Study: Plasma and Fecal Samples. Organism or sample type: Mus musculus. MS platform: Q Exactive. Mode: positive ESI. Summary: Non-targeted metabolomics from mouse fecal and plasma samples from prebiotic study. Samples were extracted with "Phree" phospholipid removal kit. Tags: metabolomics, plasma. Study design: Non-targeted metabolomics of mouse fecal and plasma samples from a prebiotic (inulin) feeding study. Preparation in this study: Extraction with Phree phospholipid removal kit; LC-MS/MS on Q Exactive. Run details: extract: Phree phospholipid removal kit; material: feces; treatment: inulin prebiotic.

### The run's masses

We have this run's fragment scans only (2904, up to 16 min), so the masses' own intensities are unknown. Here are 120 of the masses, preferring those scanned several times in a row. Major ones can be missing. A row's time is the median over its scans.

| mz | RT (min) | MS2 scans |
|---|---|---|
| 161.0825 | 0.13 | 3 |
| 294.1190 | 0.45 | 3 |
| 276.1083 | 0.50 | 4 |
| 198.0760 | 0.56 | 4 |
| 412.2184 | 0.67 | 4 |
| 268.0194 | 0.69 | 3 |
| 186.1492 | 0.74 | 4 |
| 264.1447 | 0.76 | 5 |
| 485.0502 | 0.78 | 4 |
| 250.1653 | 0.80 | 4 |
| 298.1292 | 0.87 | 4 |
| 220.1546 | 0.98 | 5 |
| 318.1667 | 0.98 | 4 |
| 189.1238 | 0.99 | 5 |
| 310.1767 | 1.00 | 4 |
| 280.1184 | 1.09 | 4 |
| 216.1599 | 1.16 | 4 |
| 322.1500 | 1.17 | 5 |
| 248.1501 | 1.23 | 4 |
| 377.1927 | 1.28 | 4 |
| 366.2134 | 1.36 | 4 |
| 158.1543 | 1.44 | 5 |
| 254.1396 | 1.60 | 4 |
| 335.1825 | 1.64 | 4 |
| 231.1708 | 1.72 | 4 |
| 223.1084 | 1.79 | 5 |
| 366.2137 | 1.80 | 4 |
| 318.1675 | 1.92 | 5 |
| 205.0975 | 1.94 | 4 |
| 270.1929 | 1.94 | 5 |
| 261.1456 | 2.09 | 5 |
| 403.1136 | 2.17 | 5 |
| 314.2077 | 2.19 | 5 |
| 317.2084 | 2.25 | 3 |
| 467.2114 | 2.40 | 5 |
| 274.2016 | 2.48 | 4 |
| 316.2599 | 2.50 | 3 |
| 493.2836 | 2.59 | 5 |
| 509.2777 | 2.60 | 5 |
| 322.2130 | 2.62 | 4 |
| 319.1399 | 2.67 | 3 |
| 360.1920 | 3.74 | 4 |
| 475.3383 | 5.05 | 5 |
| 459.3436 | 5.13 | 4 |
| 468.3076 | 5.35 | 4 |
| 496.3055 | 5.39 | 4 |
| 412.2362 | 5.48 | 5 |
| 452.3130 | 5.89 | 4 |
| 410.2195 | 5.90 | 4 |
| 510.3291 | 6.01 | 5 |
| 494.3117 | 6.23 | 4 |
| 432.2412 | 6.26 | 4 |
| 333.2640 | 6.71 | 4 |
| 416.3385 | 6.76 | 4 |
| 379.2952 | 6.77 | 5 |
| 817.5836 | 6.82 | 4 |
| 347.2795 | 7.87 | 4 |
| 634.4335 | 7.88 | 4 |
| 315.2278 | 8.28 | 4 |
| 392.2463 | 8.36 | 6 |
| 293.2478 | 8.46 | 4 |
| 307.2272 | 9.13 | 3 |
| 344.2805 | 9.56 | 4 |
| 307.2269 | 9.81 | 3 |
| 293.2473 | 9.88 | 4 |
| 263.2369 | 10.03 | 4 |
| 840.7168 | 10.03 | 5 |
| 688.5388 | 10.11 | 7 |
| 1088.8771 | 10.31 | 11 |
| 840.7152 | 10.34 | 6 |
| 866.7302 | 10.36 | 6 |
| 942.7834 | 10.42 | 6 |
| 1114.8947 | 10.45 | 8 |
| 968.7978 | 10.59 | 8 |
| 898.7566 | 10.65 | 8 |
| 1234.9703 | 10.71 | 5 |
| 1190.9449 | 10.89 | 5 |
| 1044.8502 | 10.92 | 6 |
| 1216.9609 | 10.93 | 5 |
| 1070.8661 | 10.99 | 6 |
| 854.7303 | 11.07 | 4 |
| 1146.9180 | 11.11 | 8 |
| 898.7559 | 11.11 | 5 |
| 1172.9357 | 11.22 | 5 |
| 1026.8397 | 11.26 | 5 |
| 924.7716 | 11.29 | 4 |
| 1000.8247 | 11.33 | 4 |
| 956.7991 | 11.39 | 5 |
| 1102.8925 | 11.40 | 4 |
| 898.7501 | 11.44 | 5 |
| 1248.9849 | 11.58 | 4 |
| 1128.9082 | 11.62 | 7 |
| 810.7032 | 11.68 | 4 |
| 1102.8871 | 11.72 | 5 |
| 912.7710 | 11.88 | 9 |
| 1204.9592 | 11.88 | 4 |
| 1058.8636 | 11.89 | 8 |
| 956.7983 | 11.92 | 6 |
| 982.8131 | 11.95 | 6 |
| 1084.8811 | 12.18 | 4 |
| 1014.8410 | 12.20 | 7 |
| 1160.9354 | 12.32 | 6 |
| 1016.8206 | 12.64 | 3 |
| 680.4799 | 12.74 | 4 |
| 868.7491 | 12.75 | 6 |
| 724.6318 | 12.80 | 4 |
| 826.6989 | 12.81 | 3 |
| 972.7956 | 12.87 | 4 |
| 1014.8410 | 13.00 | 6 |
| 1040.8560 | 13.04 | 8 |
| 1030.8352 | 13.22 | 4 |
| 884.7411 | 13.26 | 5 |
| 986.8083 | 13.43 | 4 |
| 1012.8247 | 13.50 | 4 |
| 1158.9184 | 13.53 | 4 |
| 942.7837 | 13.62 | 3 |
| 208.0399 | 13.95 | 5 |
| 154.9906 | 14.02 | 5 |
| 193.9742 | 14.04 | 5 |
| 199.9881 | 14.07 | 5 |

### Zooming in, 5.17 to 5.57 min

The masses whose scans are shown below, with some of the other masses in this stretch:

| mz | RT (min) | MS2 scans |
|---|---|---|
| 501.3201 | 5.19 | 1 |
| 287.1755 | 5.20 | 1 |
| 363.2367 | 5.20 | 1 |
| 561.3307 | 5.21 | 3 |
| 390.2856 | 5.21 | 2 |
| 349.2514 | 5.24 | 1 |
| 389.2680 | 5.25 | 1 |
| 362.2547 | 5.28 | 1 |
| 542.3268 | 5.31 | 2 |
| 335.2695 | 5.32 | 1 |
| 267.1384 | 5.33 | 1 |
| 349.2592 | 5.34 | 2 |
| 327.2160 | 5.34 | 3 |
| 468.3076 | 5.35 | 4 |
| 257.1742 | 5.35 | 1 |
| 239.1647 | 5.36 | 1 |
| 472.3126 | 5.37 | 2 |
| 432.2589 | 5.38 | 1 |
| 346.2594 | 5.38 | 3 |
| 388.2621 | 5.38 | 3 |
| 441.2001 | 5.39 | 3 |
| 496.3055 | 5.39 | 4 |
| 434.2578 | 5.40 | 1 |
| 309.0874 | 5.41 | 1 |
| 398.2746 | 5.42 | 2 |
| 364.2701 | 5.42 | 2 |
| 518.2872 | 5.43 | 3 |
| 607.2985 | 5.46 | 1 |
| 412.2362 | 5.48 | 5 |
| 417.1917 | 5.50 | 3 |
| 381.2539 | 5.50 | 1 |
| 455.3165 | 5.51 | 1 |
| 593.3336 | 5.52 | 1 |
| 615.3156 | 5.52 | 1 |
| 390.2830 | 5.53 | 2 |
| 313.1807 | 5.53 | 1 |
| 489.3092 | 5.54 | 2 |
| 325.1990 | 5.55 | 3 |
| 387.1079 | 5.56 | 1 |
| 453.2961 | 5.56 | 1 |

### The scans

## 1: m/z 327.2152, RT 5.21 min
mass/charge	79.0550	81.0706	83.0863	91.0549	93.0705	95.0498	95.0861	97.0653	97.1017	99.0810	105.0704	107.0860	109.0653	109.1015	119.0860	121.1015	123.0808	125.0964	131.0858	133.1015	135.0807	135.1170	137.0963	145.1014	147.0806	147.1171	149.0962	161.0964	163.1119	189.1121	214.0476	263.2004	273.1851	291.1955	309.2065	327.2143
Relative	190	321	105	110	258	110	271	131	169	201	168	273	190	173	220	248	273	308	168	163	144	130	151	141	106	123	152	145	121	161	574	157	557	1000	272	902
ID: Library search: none. No formula scored well. Precursor loses 2 H2O to 291.1955, 3 H2O to 273.1851, CH2O2 + H2O to 263.2004. By mass alone: 147.1171 C11H15+, 145.1014 C11H13+, 135.1170 C10H15+, 135.0807 C9H11O+, 133.1015 C10H13+, 131.0858 C10H11+, 125.0964 C8H13O+, 123.0808 C8H11O+, 121.1015 C9H13+, 119.0860 C9H11+, 109.1015 C8H13+, 109.0653 C7H9O+, 107.0860 C8H11+, 105.0704 C8H9+, 99.0810 C6H11O+, 97.1017 C7H13+, 97.0653 C6H9O+, 95.0861 C7H11+, 95.0498 C6H7O+, 93.0705 C7H9+, 91.0549 C7H7+, 83.0863 C6H11+, 81.0706 C6H9+, 79.0550 C6H7+.

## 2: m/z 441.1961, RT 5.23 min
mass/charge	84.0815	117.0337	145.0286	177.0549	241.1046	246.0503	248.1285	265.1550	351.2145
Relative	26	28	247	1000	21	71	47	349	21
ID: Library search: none. Candidate ion formulas, none certain: C23H29N4O3S+, score 0.40.

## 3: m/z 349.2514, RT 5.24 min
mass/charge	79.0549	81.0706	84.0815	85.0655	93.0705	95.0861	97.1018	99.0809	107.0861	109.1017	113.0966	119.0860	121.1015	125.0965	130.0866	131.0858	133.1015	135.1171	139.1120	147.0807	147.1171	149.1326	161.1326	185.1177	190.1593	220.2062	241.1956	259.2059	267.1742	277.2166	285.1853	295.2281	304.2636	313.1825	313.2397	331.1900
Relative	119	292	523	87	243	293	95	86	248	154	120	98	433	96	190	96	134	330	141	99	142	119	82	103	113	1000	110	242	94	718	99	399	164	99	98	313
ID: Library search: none. No formula scored well. By mass alone: 161.1326 C12H17+, 149.1326 C11H17+, 147.1171 C11H15+, 135.1171 C10H15+, 133.1015 C10H13+, 131.0858 C10H11+, 130.0866 C6H12NO2+, 125.0965 C8H13O+, 121.1015 C9H13+, 119.0860 C9H11+, 113.0966 C7H13O+, 109.1017 C8H13+, 107.0861 C8H11+, 99.0809 C6H11O+, 97.1018 C7H13+, 95.0861 C7H11+, 93.0705 C7H9+, 85.0655 C5H9O+, 84.0815 C5H10N+, 81.0706 C6H9+, 79.0549 C6H7+. Possible markers: 84.0815 (lysine or pipecolate immonium).

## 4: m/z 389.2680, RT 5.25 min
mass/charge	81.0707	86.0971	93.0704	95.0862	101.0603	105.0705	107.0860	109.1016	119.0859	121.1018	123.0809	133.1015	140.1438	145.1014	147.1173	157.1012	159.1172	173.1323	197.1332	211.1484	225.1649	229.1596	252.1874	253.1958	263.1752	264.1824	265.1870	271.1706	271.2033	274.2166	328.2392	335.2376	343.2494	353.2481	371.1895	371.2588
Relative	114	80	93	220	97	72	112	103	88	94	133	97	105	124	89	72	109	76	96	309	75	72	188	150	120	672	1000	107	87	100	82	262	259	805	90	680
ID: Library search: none. No formula scored well. Precursor loses H2O to 371.2588, 2 H2O to 353.2481, 3 H2O to 335.2376. By mass alone: 173.1323 C13H17+, 159.1172 C12H15+, 157.1012 C12H13+, 147.1173 C11H15+, 145.1014 C11H13+, 140.1438 C9H18N+, 133.1015 C10H13+, 123.0809 C8H11O+, 121.1018 C9H13+, 119.0859 C9H11+, 109.1016 C8H13+, 107.0860 C8H11+, 105.0705 C8H9+, 101.0603 C5H9O2+, 95.0862 C7H11+, 93.0704 C7H9+, 86.0971 C5H12N+, 81.0707 C6H9+.

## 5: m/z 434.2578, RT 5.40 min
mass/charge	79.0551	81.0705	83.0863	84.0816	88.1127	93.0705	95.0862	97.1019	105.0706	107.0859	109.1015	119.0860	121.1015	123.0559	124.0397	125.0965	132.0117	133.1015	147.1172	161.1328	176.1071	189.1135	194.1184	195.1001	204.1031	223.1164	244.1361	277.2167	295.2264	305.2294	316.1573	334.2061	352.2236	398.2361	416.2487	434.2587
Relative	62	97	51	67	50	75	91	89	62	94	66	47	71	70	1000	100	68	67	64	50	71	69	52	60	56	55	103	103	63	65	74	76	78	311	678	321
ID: Likely formula C21H39NO6S ([M+H]+, ion C21H40NO6S+).
Peak formulas, by exact mass:
79.0551 C6H7+
81.0705 C6H9+
83.0863 C6H11+
84.0816 C5H10N+
88.1127 C5H14N+
93.0705 C7H9+
95.0862 C7H11+
97.1019 C7H13+
105.0706 C8H9+
107.0859 C8H11+
109.1015 C8H13+
119.0860 C9H11+
121.1015 C9H13+
124.0397 C6H6NO2+
125.0965 C8H13O+
132.0117 C4H6NO2S+
133.1015 C10H13+
147.1172 C11H15+
161.1328 C12H17+
176.1071 C11H14NO+
189.1135 C9H17O4+
194.1184 C11H16NO2+
204.1031 C12H14NO2+
223.1164 C13H19OS+
244.1361 C12H22NO2S+
277.2167 C18H29O2+
295.2264 C18H31O3+
305.2294 C20H33S+
316.1573 C15H26NO4S+
334.2061 C16H32NO4S+
398.2361 C21H36NO4S+
416.2487 C21H38NO5S+
434.2587 precursor

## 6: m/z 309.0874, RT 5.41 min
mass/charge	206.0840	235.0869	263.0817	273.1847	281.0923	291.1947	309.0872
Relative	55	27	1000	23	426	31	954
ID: Likely Flazin, O=C(O)c1cc2c([nH]c3ccccc32)c(-c2ccc(CO)o2)n1 (C17H12N2O4, [M+H]+).
Possible structures for C17H12N2O4 [M+H]+ (probability):
Flazin, O=C(O)c1cc2c([nH]c3ccccc32)c(-c2ccc(CO)o2)n1 (0.76)
something else (0.24)
Peak formulas, by exact mass:
263.0817 C16H11N2O2+
281.0923 C16H13N2O3+
309.0872 precursor

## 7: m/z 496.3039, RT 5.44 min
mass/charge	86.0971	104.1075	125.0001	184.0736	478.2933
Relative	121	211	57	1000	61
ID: [M+H]+ of PC 15:0, C23H46NO8P.
Peak formulas, by exact mass:
86.0971 C5H12N+
104.1075 C5H14NO+
125.0001 C2H6O4P+
184.0736 C5H15NO4P+
478.2933 C23H45NO7P+

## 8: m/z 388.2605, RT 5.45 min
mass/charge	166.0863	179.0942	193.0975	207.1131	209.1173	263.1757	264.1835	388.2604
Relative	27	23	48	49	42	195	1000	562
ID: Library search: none. Candidate ion formulas, none certain: C22H34N3O3+, score 0.41.

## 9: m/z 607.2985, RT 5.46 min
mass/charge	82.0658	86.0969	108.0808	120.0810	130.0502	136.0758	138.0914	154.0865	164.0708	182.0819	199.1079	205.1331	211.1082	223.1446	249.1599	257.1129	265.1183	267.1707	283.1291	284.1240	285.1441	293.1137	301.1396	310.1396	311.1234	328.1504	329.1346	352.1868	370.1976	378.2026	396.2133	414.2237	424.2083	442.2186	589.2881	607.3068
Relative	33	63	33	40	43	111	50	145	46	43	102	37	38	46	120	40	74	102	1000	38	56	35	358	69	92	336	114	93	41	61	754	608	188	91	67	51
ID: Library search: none. Candidate ion formulas, none certain: C29H43N4O10+, score 0.17. By mass alone: 86.0969 C5H12N+.

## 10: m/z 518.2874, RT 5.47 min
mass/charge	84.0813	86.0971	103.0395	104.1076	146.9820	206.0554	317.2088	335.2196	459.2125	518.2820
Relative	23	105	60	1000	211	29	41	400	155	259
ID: Appears at about the same time as scan 7, and the two masses fit one molecule, C23H46NO8P, as [M+H]+ there and [M+Na]+ here. The ion is then C23H46NNaO8P+.
Peak formulas, by exact mass:
86.0971 C5H12N+
103.0395 C4H7O3+
104.1076 C5H14NO+
146.9820 C2H5NaO4P+
335.2196 C18H32NaO4+
459.2125 C20H37NaO8P+
518.2820 precursor

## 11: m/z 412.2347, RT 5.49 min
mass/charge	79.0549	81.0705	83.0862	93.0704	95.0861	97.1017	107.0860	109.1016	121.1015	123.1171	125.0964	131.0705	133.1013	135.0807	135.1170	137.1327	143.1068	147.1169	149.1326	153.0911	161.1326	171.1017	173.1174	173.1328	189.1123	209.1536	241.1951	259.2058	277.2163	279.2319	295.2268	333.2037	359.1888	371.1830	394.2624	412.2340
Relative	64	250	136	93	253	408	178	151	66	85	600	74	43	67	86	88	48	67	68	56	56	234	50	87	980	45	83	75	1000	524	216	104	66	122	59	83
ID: Ion formula probably C18H38NO7S+.
Peak formulas, by exact mass:
79.0549 C6H7+
81.0705 C6H9+
83.0862 C6H11+
93.0704 C7H9+
95.0861 C7H11+
97.1017 C7H13+
107.0860 C8H11+
109.1016 C8H13+
121.1015 C9H13+
123.1171 C9H15+
125.0964 C8H13O+
131.0705 C6H11O3+
133.1013 C10H13+
135.0807 C9H11O+
135.1170 C10H15+
137.1327 C10H17+
143.1068 C8H15O2+
147.1169 C11H15+
149.1326 C11H17+
153.0911 C9H13O2+
161.1326 C12H17+
171.1017 C9H15O3+
173.1174 C9H17O3+
173.1328 C13H17+
189.1123 C9H17O4+
209.1536 C13H21O2+
359.1888 C18H31O5S+
412.2340 precursor

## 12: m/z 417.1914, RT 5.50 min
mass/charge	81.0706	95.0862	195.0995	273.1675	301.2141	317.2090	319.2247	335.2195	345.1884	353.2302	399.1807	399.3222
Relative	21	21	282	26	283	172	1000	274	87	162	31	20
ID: Likely formula C18H34O7S ([M+Na]+, ion C18H34NaO7S+).
Possible structures for C18H34O7S [M+Na]+ (probability):
8-(3-octyloxiran-2-yl)-8-sulfooctaneperoxoic acid, CCCCCCCCC1OC1C(CCCCCCC(=O)OO)S(=O)(=O)O (0.05)
8-[3-(1-sulfooctyl)oxiran-2-yl]octaneperoxoic acid, CCCCCCCC(C1OC1CCCCCCCC(=O)OO)S(=O)(=O)O (0.04)
10-hydroxy-11-(3-pentyloxiran-2-yl)-9-sulfoundecanoic acid, CCCCCC1OC1CC(O)C(CCCCCCCC(=O)O)S(=O)(=O)O (0.03)
CCCCCC(O)C=CC(O)C(CCCCCCCC(=O)O)S(=O)(=O)O (in silico) (0.03)
something else (0.85)
Peak formulas, by exact mass:
195.0995 C9H16NaO3+
319.2247 C18H32NaO3+
335.2195 C18H32NaO4+
345.1884 C15H30NaO7+
353.2302 C18H34NaO5+

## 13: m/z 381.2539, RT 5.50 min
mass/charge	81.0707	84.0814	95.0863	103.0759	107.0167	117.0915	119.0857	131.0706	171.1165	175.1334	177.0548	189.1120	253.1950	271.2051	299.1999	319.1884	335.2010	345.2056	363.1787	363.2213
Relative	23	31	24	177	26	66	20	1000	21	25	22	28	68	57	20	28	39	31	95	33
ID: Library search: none. No formula scored well. By mass alone: 117.0915 C6H13O2+, 103.0759 C5H11O2+.

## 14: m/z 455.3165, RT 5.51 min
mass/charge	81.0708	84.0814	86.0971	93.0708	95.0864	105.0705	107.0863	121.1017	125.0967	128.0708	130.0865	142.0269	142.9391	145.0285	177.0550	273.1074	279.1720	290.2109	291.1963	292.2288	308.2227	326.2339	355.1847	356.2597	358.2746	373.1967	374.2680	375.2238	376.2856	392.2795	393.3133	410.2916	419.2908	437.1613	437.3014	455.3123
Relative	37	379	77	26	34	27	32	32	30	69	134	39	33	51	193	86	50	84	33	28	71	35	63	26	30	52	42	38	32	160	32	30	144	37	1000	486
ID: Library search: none. No formula scored well. By mass alone: 86.0971 C5H12N+, 84.0814 C5H10N+. Possible markers: 84.0814 (lysine or pipecolate immonium).

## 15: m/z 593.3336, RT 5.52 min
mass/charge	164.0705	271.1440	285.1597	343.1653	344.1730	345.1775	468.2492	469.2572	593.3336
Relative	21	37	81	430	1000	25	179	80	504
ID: Likely formula C33H44N4O6 ([M+H]+, ion C33H45N4O6+). Likely class: Tetrapyrroles and derivatives.
Possible structures for C33H44N4O6 [M+H]+ (probability):
CCC1=C(C)C(Cc2[nH]c(C=C3N=C(CC4NC(=O)C(C)C4CC)C(C)=C3CCC(=O)O)c(CCC(=O)O)c2C)NC1=O (in silico) (0.16)
something else (0.84)
Peak formulas, by exact mass:
285.1597 C17H21N2O2+
343.1653 C19H23N2O4+
344.1730 C19H24N2O4+•
468.2492 C26H34N3O5+
593.3336 precursor

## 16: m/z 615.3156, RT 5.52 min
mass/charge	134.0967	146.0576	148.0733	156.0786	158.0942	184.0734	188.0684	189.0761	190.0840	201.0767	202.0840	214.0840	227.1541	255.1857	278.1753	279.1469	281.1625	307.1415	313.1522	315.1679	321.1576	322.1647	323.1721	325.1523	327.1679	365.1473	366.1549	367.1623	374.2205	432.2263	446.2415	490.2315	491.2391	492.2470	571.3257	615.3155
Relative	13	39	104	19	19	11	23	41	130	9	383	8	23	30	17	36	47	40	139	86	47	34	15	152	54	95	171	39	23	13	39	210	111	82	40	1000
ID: Elutes with scan 15, and the two masses fit one molecule, C33H44N4O6, as [M+H]+ there and [M+Na]+ here. [M+Na]+ of C33H44N4O6; best candidate, uncertain: Urobilinogen, CCC1=C(C)C(Cc2[nH]c(Cc3[nH]c(CC4NC(=O)C(C)=C4CC)c(C)c3CCC(=O)O)c(CCC(=O)O)c2C)NC1=O. Likely class: Tetrapyrroles and derivatives.
Possible structures for C33H44N4O6 [M+Na]+ (probability):
Urobilinogen, CCC1=C(C)C(Cc2[nH]c(Cc3[nH]c(CC4NC(=O)C(C)=C4CC)c(C)c3CCC(=O)O)c(CCC(=O)O)c2C)NC1=O (0.64)
CCC1=C(C)C(Cc2[nH]c(Cc3[nH]c(CC4NC(=O)C(CC)=C4C)c(C)c3CCC(=O)O)c(CCC(=O)O)c2C)NC1=O (0.04)
something else (0.32)
Peak formulas, by exact mass:
146.0576 C7H9NNaO+
148.0733 C7H11NNaO+
156.0786 C9H11NNa+
158.0942 C9H13NNa+
188.0684 C9H11NNaO2+
190.0840 C9H13NNaO2+
202.0840 C10H13NNaO2+
227.1541 C15H19N2+
255.1857 C17H23N2+
278.1753 C16H24NO3+
374.2205 C22H29N3NaO+
446.2415 C25H33N3NaO3+
490.2315 C26H33N3NaO5+
491.2391 C28H36NaO6+
492.2470 C26H35N3NaO5+
571.3257 C32H44N4NaO4+
615.3155 precursor

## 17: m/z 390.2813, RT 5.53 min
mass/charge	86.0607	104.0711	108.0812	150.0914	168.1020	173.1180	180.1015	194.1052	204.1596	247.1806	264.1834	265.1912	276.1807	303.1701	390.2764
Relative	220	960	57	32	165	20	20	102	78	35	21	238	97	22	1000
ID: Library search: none. No formula scored well. By mass alone: 108.0812 C7H10N+, 104.0711 C4H10NO2+, 86.0607 C4H8NO+.

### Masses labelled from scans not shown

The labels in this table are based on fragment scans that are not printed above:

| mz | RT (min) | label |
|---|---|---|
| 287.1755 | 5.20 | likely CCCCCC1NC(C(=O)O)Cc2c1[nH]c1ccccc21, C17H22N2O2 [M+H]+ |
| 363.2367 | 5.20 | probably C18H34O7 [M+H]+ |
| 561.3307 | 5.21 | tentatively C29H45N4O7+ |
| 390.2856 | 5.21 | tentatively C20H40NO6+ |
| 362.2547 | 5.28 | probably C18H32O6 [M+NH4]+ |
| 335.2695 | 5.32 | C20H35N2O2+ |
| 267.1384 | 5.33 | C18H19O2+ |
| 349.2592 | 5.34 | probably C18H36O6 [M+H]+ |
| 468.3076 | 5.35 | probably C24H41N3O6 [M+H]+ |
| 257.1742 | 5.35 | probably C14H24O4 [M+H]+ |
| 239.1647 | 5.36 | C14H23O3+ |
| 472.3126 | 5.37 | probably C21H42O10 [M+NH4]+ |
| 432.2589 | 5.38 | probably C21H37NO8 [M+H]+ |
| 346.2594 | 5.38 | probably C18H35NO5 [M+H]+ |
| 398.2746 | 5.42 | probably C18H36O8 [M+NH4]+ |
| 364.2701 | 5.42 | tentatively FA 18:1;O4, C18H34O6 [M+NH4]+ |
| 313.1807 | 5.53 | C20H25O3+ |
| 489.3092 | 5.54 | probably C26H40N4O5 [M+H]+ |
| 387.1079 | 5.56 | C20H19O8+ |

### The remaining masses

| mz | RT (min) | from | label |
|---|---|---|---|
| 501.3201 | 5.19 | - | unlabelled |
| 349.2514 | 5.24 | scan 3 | unlabelled |
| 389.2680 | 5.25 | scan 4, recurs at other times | unlabelled (perhaps background, or a peak's tail) |
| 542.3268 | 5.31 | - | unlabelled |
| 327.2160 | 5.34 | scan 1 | unlabelled |
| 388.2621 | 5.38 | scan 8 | unlabelled |
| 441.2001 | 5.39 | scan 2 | unlabelled |
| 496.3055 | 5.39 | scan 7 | PC 15:0, C23H46NO8P [M+H]+ |
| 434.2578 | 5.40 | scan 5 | probably C21H39NO6S [M+H]+ |
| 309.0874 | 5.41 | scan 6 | likely Flazin, C17H12N2O4 [M+H]+ |
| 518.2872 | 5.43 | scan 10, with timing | probably [M+Na]+ of the molecule that gives 496.3055 (PC 15:0) |
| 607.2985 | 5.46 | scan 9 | unlabelled |
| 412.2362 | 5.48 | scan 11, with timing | probably [M+NH4]+ of the molecule that gives 417.1917 (C18H34O7S) |
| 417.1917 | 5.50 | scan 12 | probably C18H34O7S [M+Na]+ |
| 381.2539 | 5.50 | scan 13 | unlabelled |
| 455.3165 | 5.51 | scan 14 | unlabelled |
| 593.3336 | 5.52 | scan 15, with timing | probably [M+H]+ of the molecule that gives 615.3156 (tentatively Urobilinogen) |
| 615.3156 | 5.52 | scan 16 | tentatively Urobilinogen, C33H44N4O6 [M+Na]+ |
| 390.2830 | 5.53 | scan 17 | unlabelled |
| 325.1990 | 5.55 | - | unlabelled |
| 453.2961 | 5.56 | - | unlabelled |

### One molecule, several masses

- At 5.39 min, 2 masses probably come from one molecule, PC 15:0 (C23H46NO8P): 496.3055 [M+H]+ and 518.2872 [M+Na]+.
- At 5.50 min, 2 masses probably come from one molecule, C18H34O7S: 417.1917 [M+Na]+ and 412.2362 [M+NH4]+.
- At 5.52 min, 2 masses probably come from one molecule, tentatively Urobilinogen (C33H44N4O6): 615.3156 [M+Na]+ and 593.3336 [M+H]+.